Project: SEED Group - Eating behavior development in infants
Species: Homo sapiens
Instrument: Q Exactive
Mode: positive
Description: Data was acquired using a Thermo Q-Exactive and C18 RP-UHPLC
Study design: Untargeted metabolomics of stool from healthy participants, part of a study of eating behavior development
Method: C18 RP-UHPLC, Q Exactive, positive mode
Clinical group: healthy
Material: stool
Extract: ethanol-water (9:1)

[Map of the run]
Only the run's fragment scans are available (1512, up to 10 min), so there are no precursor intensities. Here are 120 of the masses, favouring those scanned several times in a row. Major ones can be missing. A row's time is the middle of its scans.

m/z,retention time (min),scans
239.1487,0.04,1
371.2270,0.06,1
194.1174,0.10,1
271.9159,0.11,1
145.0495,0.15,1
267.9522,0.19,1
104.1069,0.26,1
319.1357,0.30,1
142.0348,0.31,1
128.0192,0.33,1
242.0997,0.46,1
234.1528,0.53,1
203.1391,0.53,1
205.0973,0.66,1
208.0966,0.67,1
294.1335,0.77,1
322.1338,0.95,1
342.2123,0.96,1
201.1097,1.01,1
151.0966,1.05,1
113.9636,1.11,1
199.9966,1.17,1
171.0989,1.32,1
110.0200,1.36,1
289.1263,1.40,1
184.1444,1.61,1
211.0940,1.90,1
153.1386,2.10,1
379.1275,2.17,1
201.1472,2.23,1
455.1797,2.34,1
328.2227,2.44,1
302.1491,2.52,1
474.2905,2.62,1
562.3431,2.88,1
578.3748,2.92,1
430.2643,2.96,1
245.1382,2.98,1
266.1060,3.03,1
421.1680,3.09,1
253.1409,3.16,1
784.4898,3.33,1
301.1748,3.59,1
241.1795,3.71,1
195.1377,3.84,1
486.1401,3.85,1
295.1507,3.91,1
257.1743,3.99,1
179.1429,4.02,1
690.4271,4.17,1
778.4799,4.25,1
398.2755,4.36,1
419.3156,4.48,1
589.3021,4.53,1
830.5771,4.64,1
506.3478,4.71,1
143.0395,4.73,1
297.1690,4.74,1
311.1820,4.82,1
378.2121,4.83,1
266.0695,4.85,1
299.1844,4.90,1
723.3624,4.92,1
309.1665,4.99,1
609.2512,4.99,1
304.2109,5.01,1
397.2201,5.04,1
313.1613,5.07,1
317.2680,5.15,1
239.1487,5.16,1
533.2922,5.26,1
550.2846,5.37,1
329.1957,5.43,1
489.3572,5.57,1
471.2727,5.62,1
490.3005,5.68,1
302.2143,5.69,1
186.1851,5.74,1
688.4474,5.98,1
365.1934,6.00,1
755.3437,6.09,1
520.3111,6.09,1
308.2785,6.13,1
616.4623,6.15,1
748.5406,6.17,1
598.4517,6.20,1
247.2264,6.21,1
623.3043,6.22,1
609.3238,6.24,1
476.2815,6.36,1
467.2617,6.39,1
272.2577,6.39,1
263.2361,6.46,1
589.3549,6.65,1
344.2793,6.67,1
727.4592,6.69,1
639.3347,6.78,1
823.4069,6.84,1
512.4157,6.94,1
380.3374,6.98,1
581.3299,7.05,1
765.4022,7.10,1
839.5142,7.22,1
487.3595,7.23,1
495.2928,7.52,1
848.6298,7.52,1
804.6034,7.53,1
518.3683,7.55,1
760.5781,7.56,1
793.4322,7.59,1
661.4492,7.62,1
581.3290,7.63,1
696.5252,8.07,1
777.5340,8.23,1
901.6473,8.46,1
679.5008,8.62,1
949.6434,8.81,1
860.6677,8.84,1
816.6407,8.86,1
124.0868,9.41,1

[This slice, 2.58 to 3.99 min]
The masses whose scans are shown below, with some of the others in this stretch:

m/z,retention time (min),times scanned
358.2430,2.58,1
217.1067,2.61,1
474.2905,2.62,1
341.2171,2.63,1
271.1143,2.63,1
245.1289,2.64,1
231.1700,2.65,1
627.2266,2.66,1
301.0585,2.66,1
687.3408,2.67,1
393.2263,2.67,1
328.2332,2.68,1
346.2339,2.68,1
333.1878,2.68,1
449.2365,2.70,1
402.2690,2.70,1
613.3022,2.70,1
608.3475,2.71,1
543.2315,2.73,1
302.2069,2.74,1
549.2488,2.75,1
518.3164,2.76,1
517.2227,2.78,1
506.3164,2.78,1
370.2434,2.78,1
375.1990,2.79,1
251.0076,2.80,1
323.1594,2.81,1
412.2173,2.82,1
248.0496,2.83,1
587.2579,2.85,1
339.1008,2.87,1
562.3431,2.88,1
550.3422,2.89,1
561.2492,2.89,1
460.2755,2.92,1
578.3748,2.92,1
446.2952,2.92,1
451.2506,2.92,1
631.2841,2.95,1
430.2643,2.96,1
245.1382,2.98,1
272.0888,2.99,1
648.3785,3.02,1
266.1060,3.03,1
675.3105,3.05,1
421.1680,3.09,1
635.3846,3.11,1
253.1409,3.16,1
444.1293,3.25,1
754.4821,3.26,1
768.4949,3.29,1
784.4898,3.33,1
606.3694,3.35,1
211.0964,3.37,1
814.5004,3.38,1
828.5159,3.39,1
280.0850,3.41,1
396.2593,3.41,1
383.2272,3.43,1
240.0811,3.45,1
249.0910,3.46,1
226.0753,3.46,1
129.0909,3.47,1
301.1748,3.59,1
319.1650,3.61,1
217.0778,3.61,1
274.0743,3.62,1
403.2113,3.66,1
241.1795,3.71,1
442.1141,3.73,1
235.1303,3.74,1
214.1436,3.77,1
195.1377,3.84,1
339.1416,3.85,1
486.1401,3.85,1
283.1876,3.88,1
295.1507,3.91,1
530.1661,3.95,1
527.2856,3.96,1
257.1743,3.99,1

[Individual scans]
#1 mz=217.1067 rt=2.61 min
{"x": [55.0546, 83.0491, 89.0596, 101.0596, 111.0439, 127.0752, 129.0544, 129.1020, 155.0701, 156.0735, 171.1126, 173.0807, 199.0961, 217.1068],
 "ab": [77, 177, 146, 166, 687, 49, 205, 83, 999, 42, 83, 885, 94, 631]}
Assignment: [M+H]+ of C10H16O5; best candidate, uncertain: Lactone G (AA-DEG), O=C1CCCCC(=O)OCCOCCO1.
Fragment ions:
  55.0546 C4H7+ (C6H10O5 lost)
  83.0491 C5H7O+ (C5H10O4 lost)
  89.0596 C4H9O2+ (C6H8O3 lost)
  101.0596 C5H9O2+ (C5H8O3 lost)
  111.0439 C6H7O2+ (C4H10O3 lost)
  127.0752 C7H11O2+ (C3H6O3 lost)
  129.0544 C6H9O3+ (C4H8O2 lost)
  155.0701 C8H11O3+ (C2H6O2 lost)
  173.0807 C8H13O4+ (C2H4O lost)
  199.0961 C10H15O4+ (H2O lost)
  217.1068 C10H17O5+ precursor
Candidates for C10H16O5 [M+H]+, with the chance of each:
  Lactone G (AA-DEG), O=C1CCCCC(=O)OCCOCCO1, p=62%
  something else, p=38%

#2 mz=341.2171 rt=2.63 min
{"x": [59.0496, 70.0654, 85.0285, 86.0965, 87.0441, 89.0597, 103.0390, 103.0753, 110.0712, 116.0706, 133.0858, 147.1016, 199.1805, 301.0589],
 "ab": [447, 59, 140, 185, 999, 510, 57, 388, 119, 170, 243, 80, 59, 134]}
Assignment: By mass alone: 147.1016 C7H15O3+, 116.0706 C5H10NO2+, 110.0712 C5H8N3+, 103.0753 C5H11O2+, 103.0390 C4H7O3+, 89.0597 C4H9O2+, 87.0441 C4H7O2+, 86.0965 C5H12N+, 85.0285 C4H5O2+, 70.0654 C4H8N+, 59.0496 C3H7O+.

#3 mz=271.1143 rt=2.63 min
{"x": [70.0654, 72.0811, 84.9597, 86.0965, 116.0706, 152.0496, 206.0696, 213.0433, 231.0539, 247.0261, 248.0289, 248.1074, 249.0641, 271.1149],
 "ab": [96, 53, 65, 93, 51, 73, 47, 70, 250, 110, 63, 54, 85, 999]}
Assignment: Likely inorganic or metal-containing ion. This scan alone may not settle the call.

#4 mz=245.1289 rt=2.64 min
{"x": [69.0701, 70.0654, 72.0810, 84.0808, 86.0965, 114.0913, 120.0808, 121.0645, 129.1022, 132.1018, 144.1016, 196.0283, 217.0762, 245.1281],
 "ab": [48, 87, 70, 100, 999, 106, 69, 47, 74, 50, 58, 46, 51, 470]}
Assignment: Ion formula probably C14H17N2O2+.
Fragment ions:
  69.0701 C5H9+ (C9H8N2O2 lost)
  70.0654 C4H8N+ (C10H9NO2 lost)
  72.0810 C4H10N+ (C10H7NO2 lost)
  84.0808 C5H10N+ (C9H7NO2 lost)
  86.0965 C5H12N+ (C9H5NO2 lost)
  114.0913 C6H12NO+ (C8H5NO lost)
  120.0808 C8H10N+ (C6H7NO2 lost)
  121.0645 C8H9O+ (C6H8N2O lost)
  129.1022 C6H13N2O+ (C8H4O lost)
  245.1281 C14H17N2O2+ precursor

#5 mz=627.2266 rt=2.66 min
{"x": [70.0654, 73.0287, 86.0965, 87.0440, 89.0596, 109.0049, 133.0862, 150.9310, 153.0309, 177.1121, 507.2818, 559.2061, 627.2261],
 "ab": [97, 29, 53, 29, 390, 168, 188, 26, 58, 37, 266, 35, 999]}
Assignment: By mass alone: 89.0596 C4H9O2+, 87.0440 C4H7O2+, 86.0965 C5H12N+, 73.0287 C3H5O2+, 70.0654 C4H8N+.

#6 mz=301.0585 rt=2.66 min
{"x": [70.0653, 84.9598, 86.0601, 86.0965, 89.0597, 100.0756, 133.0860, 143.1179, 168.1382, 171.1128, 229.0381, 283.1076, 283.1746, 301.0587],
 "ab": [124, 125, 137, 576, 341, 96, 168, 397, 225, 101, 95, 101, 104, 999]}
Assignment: Likely metal adduct ion. This scan alone may not settle the call.

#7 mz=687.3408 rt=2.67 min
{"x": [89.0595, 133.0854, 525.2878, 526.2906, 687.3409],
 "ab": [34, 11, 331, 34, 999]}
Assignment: Ion C28H56NaO17+, likely [M+Na]+ of C28H56O17; structure open.
Fragment ions:
  89.0595 C4H9O2+
  525.2878 C22H46NaO12+ (C6H10O5 lost)
  687.3409 C28H56NaO17+ precursor
Candidates for C28H56O17 [M+Na]+, with the chance of each:
  OCCOCCOCCOCCOCCOCCOCCOCCOCCOCCOCCOC1OC(CO)C(O)C(O)C1O (in silico), p=18%
  something else, p=82%

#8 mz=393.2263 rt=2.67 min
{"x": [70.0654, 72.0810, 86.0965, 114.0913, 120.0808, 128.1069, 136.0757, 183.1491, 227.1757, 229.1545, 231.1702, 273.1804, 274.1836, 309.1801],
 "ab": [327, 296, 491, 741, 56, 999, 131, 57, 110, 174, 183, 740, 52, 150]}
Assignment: By mass alone: 136.0757 C8H10NO+, 128.1069 C7H14NO+, 120.0808 C8H10N+, 114.0913 C6H12NO+, 86.0965 C5H12N+, 72.0810 C4H10N+, 70.0654 C4H8N+.

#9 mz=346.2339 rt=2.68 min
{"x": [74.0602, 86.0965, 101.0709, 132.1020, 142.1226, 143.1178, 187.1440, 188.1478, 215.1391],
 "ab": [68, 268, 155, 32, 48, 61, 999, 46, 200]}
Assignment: Ion C16H32N3O5+, likely [M+H]+ of C16H31N3O5; structure open. Likely class: Polypeptides.
Fragment ions:
  74.0602 C3H8NO+
  86.0965 C5H12N+
  101.0709 C4H9N2O+
  142.1226 C8H16NO+
  143.1178 C7H15N2O+
  187.1440 C9H19N2O2+ (C7H13NO3 lost)
  215.1391 C10H19N2O3+ (C6H13NO2 lost)
Candidates for C16H31N3O5 [M+H]+, with the chance of each:
  Thr-Ile-Ile, CCC(C)C(NC(=O)C(NC(=O)C(N)C(C)O)C(C)CC)C(=O)O, p=13%
  Thr-Ile-Leu, CCC(C)C(NC(=O)C(N)C(C)O)C(=O)NC(CC(C)C)C(=O)O, p=7%
  Thr-Leu-Ile, CCC(C)C(NC(=O)C(CC(C)C)NC(=O)C(N)C(C)O)C(=O)O, p=5%
  something else, p=75%

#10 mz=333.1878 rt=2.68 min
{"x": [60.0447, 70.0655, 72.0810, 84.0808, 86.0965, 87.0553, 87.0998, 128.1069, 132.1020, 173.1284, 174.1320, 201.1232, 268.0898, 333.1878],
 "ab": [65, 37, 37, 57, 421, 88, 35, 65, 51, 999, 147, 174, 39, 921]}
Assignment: Ranked ion formulas (unconfirmed): C12H25N6O5+ 0.09. By mass alone: 173.1284 C8H17N2O2+, 132.1020 C6H14NO2+, 128.1069 C7H14NO+, 87.0553 C3H7N2O+, 86.0965 C5H12N+, 84.0808 C5H10N+, 60.0447 C2H6NO+.

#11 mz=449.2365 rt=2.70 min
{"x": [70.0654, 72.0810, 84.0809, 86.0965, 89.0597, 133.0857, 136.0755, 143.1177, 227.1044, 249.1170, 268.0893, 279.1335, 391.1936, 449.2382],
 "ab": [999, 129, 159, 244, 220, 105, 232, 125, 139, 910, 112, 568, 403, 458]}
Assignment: By mass alone: 89.0597 C4H9O2+, 86.0965 C5H12N+, 84.0809 C5H10N+, 72.0810 C4H10N+, 70.0654 C4H8N+.

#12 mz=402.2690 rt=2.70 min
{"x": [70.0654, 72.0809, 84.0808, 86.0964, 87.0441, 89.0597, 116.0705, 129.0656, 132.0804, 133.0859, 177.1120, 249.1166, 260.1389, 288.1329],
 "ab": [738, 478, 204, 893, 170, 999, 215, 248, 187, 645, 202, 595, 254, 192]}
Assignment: Ion formula C17H40NO9+; adduct and structure open. Likely class: Organooxygen compounds. This scan alone may not settle the call.
Fragment ions:
  87.0441 C4H7O2+
  89.0597 C4H9O2+
  177.1120 C8H17O4+

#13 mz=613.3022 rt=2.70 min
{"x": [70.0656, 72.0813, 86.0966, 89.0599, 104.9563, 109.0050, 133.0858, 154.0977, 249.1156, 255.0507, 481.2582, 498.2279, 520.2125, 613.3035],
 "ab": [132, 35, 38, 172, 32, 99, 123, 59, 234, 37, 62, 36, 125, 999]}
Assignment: Ion formula probably C35H41N4O6+. This scan alone may not settle the call.
Fragment ions:
  70.0656 C4H8N+
  72.0813 C4H10N+
  86.0966 C5H12N+
  154.0977 C7H12N3O+
  249.1156 C17H15NO+•
  255.0507 C12H7N4O3+
  498.2279 C31H32NO5+ (C4H9N3O lost)
  520.2125 C33H30NO5+
  613.3035 C35H41N4O6+ precursor

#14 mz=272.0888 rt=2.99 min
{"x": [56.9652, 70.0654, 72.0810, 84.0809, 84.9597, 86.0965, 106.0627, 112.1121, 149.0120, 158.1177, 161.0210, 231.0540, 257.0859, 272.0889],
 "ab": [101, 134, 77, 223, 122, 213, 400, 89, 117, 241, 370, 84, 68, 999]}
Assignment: Ion formula probably C13H15NNaO4+.
Fragment ions:
  70.0654 C4H8N+
  72.0810 C4H10N+
  84.0809 C5H10N+ (C8H5NaO4 lost)
  86.0965 C5H12N+ (C8H3NaO4 lost)
  106.0627 C5H9NNa+ (C8H6O4 lost)
  161.0210 C7H6NaO3+ (C6H9NO lost)
  272.0889 C13H15NNaO4+ precursor

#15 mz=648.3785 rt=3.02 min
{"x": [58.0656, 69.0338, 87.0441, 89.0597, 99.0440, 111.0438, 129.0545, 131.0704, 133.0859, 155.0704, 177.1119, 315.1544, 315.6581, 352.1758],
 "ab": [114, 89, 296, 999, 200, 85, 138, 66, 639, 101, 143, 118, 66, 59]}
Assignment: Ion C28H58NO15+, likely [M+NH4]+ of C28H54O15; structure open.
Fragment ions:
  69.0338 C4H5O+
  87.0441 C4H7O2+
  89.0597 C4H9O2+
  99.0440 C5H7O2+
  111.0438 C6H7O2+
  129.0545 C6H9O3+
  131.0704 C6H11O3+
  155.0704 C8H11O3+
  177.1119 C8H17O4+
  352.1758 C18H26NO6+

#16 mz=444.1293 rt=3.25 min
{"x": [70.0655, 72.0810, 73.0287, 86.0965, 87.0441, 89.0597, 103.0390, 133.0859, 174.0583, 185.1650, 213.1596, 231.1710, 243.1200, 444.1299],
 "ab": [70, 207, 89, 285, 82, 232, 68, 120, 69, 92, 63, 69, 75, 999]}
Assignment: By mass alone: 103.0390 C4H7O3+, 89.0597 C4H9O2+, 87.0441 C4H7O2+, 86.0965 C5H12N+, 73.0287 C3H5O2+, 72.0810 C4H10N+, 70.0655 C4H8N+.

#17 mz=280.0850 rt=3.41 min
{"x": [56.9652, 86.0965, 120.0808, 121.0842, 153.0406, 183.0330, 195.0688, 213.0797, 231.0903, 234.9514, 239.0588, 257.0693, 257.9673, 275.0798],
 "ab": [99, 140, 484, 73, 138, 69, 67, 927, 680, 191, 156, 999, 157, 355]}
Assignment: By mass alone: 120.0808 C8H10N+, 86.0965 C5H12N+.

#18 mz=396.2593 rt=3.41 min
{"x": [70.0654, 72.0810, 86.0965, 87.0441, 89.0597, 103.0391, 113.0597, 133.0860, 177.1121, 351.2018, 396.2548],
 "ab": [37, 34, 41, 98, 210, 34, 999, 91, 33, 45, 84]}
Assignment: Ion C18H38NO8+, likely [M+NH4]+ of C18H34O8; structure open.
Fragment ions:
  87.0441 C4H7O2+
  89.0597 C4H9O2+
  113.0597 C6H9O2+
  351.2018 C16H31O8+ (C2H7N lost)
  396.2548 C18H38NO8+ precursor
Candidates for C18H34O8 [M+NH4]+, with the chance of each:
  C=C(C)C(=O)OCCOCCOCCOCCOCCOCCOCC, p=44%
  something else, p=56%

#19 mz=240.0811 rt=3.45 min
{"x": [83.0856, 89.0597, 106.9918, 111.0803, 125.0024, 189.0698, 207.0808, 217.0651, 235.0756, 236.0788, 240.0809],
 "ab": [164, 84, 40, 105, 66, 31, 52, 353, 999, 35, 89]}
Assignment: By mass alone: 111.0803 C7H11O+, 83.0856 C6H11+.

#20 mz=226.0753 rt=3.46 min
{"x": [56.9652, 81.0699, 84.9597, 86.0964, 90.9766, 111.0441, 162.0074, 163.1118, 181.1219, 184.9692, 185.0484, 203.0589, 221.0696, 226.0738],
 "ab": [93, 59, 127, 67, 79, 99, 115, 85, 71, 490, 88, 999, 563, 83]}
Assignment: By mass alone: 163.1118 C11H15O+, 86.0964 C5H12N+, 81.0699 C6H9+.

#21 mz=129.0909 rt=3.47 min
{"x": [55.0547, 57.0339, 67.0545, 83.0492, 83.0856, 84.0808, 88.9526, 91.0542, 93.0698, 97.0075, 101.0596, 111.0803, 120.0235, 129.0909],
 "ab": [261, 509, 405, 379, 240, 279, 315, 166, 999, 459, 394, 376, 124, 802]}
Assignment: Neutral losses: H2O to 111.0803, C2H4 to 101.0596, 2 H2O to 93.0698, C2H6O to 83.0492. By mass alone: 111.0803 C7H11O+, 101.0596 C5H9O2+, 84.0808 C5H10N+, 83.0856 C6H11+, 83.0492 C5H7O+, 67.0545 C5H7+, 57.0339 C3H5O+, 55.0547 C4H7+.

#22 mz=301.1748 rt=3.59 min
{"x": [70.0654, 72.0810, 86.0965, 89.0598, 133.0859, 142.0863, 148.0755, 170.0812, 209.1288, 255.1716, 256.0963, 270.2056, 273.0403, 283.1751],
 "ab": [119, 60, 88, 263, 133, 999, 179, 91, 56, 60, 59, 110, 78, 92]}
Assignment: Ion formula probably C14H25N2O5+. Likely class: Carboxylic acids and derivatives.
Fragment ions:
  70.0654 C4H8N+
  72.0810 C4H10N+
  86.0965 C5H12N+
  89.0598 C4H9O2+
  142.0863 C7H12NO2+ (C7H13NO3 lost)
  148.0755 C9H10NO+
  170.0812 C8H12NO3+ (C6H13NO2 lost)
  209.1288 C11H17N2O2+ (C3H8O3 lost)

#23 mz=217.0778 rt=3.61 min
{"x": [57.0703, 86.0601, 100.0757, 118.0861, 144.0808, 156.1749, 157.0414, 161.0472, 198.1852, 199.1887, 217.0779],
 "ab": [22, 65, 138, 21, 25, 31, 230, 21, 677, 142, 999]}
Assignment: By mass alone: 86.0601 C4H8NO+.

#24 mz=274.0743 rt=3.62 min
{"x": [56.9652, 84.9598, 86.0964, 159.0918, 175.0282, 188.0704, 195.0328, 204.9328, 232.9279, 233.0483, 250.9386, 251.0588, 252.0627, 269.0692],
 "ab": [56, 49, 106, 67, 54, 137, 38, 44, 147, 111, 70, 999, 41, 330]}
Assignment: Likely metal adduct ion.

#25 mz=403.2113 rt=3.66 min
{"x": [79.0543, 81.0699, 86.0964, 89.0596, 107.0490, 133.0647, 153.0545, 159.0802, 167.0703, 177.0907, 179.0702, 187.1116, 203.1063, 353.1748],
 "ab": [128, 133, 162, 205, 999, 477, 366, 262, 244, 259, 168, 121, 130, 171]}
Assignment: By mass alone: 153.0545 C8H9O3+, 107.0490 C7H7O+, 89.0596 C4H9O2+, 86.0964 C5H12N+, 81.0699 C6H9+, 79.0543 C6H7+.

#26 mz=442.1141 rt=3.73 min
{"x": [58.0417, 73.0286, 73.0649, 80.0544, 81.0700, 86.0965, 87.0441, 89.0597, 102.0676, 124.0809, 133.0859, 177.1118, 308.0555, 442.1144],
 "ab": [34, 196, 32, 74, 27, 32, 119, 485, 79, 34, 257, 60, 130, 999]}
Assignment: Ranked ion formulas (unconfirmed): C22H20NO9+ 0.42. By mass alone: 89.0597 C4H9O2+, 87.0441 C4H7O2+, 86.0965 C5H12N+, 81.0700 C6H9+, 73.0649 C4H9O+, 73.0286 C3H5O2+.

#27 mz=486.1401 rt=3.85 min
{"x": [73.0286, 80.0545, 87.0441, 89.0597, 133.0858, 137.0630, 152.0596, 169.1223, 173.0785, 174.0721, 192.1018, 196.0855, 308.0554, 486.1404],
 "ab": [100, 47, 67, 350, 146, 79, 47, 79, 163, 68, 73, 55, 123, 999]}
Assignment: By mass alone: 169.1223 C10H17O2+, 89.0597 C4H9O2+, 87.0441 C4H7O2+, 73.0286 C3H5O2+.

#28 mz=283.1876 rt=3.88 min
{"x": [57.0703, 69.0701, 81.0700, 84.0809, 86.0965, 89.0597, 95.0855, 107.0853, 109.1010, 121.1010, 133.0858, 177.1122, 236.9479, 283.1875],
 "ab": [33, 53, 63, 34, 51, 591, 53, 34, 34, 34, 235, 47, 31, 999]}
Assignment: Ion C14H28NaO4+, likely [M+Na]+ of C14H28O4; structure open.
Fragment ions:
  57.0703 C4H9+
  69.0701 C5H9+
  81.0700 C6H9+
  95.0855 C7H11+
  107.0853 C8H11+
  109.1010 C8H13+
  121.1010 C9H13+
  283.1875 C14H28NaO4+ precursor

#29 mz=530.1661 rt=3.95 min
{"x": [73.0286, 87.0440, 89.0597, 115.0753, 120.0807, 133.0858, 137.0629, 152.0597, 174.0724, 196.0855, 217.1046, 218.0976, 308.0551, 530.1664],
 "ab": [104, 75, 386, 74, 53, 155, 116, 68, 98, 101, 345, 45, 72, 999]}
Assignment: By mass alone: 120.0807 C8H10N+, 115.0753 C6H11O2+, 89.0597 C4H9O2+, 87.0440 C4H7O2+, 73.0286 C3H5O2+.

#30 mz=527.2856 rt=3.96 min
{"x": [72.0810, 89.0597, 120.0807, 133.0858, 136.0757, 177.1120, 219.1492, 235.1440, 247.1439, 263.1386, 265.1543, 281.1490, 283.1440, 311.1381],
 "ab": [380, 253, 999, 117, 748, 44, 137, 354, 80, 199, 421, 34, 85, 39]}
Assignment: Tentatively Val-Phe-Val-Tyr, CC(C)C(N)C(=O)NC(Cc1ccccc1)C(=O)NC(C(=O)NC(Cc1ccc(O)cc1)C(=O)O)C(C)C or a related isomer (C28H38N4O6, [M+H]+).
Fragment ions:
  72.0810 C4H10N+
  120.0807 C8H10N+
  136.0757 C8H10NO+
  219.1492 C13H19N2O+
  235.1440 C13H19N2O2+
  247.1439 C14H19N2O2+
  263.1386 C14H19N2O3+
  265.1543 C14H21N2O3+
  283.1440 C17H19N2O2+

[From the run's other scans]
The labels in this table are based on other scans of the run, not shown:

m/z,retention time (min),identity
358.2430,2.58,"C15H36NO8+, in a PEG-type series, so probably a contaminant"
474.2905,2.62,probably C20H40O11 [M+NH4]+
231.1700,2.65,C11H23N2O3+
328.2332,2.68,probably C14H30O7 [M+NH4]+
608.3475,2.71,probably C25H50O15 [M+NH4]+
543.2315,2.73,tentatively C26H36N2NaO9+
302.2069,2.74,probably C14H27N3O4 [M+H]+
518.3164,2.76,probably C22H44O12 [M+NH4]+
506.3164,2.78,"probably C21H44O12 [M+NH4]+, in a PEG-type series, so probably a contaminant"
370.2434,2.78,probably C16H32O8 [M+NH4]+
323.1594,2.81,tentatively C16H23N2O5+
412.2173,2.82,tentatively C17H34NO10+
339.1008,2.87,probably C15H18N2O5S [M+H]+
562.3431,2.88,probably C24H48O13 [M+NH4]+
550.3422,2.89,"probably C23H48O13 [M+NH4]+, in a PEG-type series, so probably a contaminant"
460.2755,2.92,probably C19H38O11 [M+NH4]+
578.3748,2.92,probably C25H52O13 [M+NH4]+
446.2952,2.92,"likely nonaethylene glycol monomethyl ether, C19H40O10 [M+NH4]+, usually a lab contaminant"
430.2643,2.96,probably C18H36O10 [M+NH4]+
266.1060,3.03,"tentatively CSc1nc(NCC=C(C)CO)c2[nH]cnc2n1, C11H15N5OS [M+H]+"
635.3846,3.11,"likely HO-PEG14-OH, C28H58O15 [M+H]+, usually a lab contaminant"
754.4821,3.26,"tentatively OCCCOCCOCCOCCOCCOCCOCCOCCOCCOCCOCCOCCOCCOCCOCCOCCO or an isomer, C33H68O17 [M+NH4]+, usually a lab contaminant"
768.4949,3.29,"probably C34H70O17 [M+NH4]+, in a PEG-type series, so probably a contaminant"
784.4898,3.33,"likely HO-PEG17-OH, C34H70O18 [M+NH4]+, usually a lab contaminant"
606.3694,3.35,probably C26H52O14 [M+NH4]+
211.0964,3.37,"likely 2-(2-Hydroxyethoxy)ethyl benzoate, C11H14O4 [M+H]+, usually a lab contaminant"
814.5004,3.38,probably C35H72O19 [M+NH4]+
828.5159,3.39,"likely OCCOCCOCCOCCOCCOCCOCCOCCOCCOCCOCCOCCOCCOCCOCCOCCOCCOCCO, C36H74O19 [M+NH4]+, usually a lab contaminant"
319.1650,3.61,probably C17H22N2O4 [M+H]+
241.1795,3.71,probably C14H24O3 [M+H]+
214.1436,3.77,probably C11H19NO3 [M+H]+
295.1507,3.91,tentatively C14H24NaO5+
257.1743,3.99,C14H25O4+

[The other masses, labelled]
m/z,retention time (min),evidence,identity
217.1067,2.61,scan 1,"tentatively Lactone G (AA-DEG), C10H16O5 [M+H]+, usually a lab contaminant"
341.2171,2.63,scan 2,unknown
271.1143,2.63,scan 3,probably an inorganic or metal-containing ion
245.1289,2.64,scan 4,tentatively C14H17N2O2+
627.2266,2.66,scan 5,unknown
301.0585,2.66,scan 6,probably a metal adduct ion
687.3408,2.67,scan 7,probably C28H56O17 [M+Na]+
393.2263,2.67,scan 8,unknown
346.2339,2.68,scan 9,probably C16H31N3O5 [M+H]+
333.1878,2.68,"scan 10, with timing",probably [M+Na]+ of the molecule that gives 328.2332 (C14H30O7)
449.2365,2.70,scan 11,unknown
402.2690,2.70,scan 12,"probably C17H40NO9+, in a PEG-type series, so probably a contaminant"
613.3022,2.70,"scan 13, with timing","tentatively C35H41N4O6+, though it may just be [M+Na]+ of the molecule that gives 608.3475 (C25H50O15)"
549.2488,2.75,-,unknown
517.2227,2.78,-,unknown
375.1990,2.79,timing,probably [M+Na]+ of the molecule that gives 370.2434 (C16H32O8)
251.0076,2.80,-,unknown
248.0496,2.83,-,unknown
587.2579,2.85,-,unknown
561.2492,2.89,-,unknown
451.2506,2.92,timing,"probably [M+Na]+ of the molecule that gives 446.2952 (likely nonaethylene glycol monomethyl ether), usually a lab contaminant"
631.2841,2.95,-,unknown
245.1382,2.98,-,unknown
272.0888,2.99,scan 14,tentatively C13H15NNaO4+
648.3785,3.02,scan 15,probably C28H54O15 [M+NH4]+
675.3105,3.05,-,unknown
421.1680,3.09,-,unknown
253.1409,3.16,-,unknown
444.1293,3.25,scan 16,unknown
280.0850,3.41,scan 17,unknown
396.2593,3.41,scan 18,probably C18H34O8 [M+NH4]+
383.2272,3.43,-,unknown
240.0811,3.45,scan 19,unknown
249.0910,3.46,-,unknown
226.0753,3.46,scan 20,unknown
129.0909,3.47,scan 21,unknown
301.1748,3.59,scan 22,tentatively C14H25N2O5+
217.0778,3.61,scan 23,unknown
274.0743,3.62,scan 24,probably a metal adduct ion
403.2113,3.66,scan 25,unknown
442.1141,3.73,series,"likely an ethoxylated polymer, one of a series with steps of C2H4O"
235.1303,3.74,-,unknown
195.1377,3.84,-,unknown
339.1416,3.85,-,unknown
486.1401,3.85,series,"likely an ethoxylated polymer, one of a series with steps of C2H4O"
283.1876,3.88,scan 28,probably C14H28O4 [M+Na]+
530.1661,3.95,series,"likely an ethoxylated polymer, one of a series with steps of C2H4O"
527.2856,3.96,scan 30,"tentatively Val-Phe-Val-Tyr or an isomer, C28H38N4O6 [M+H]+"

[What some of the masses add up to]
- At 2.68 min, 2 masses probably come from one molecule, C14H30O7: 328.2332 [M+NH4]+ and 333.1878 [M+Na]+.
- At 2.78 min, 2 masses probably come from one molecule, C16H32O8: 370.2434 [M+NH4]+ and 375.1990 [M+Na]+.
- At 2.92 min, 2 masses probably come from one molecule, likely nonaethylene glycol monomethyl ether (C19H40O10), usually a lab contaminant: 446.2952 [M+NH4]+ and 451.2506 [M+Na]+.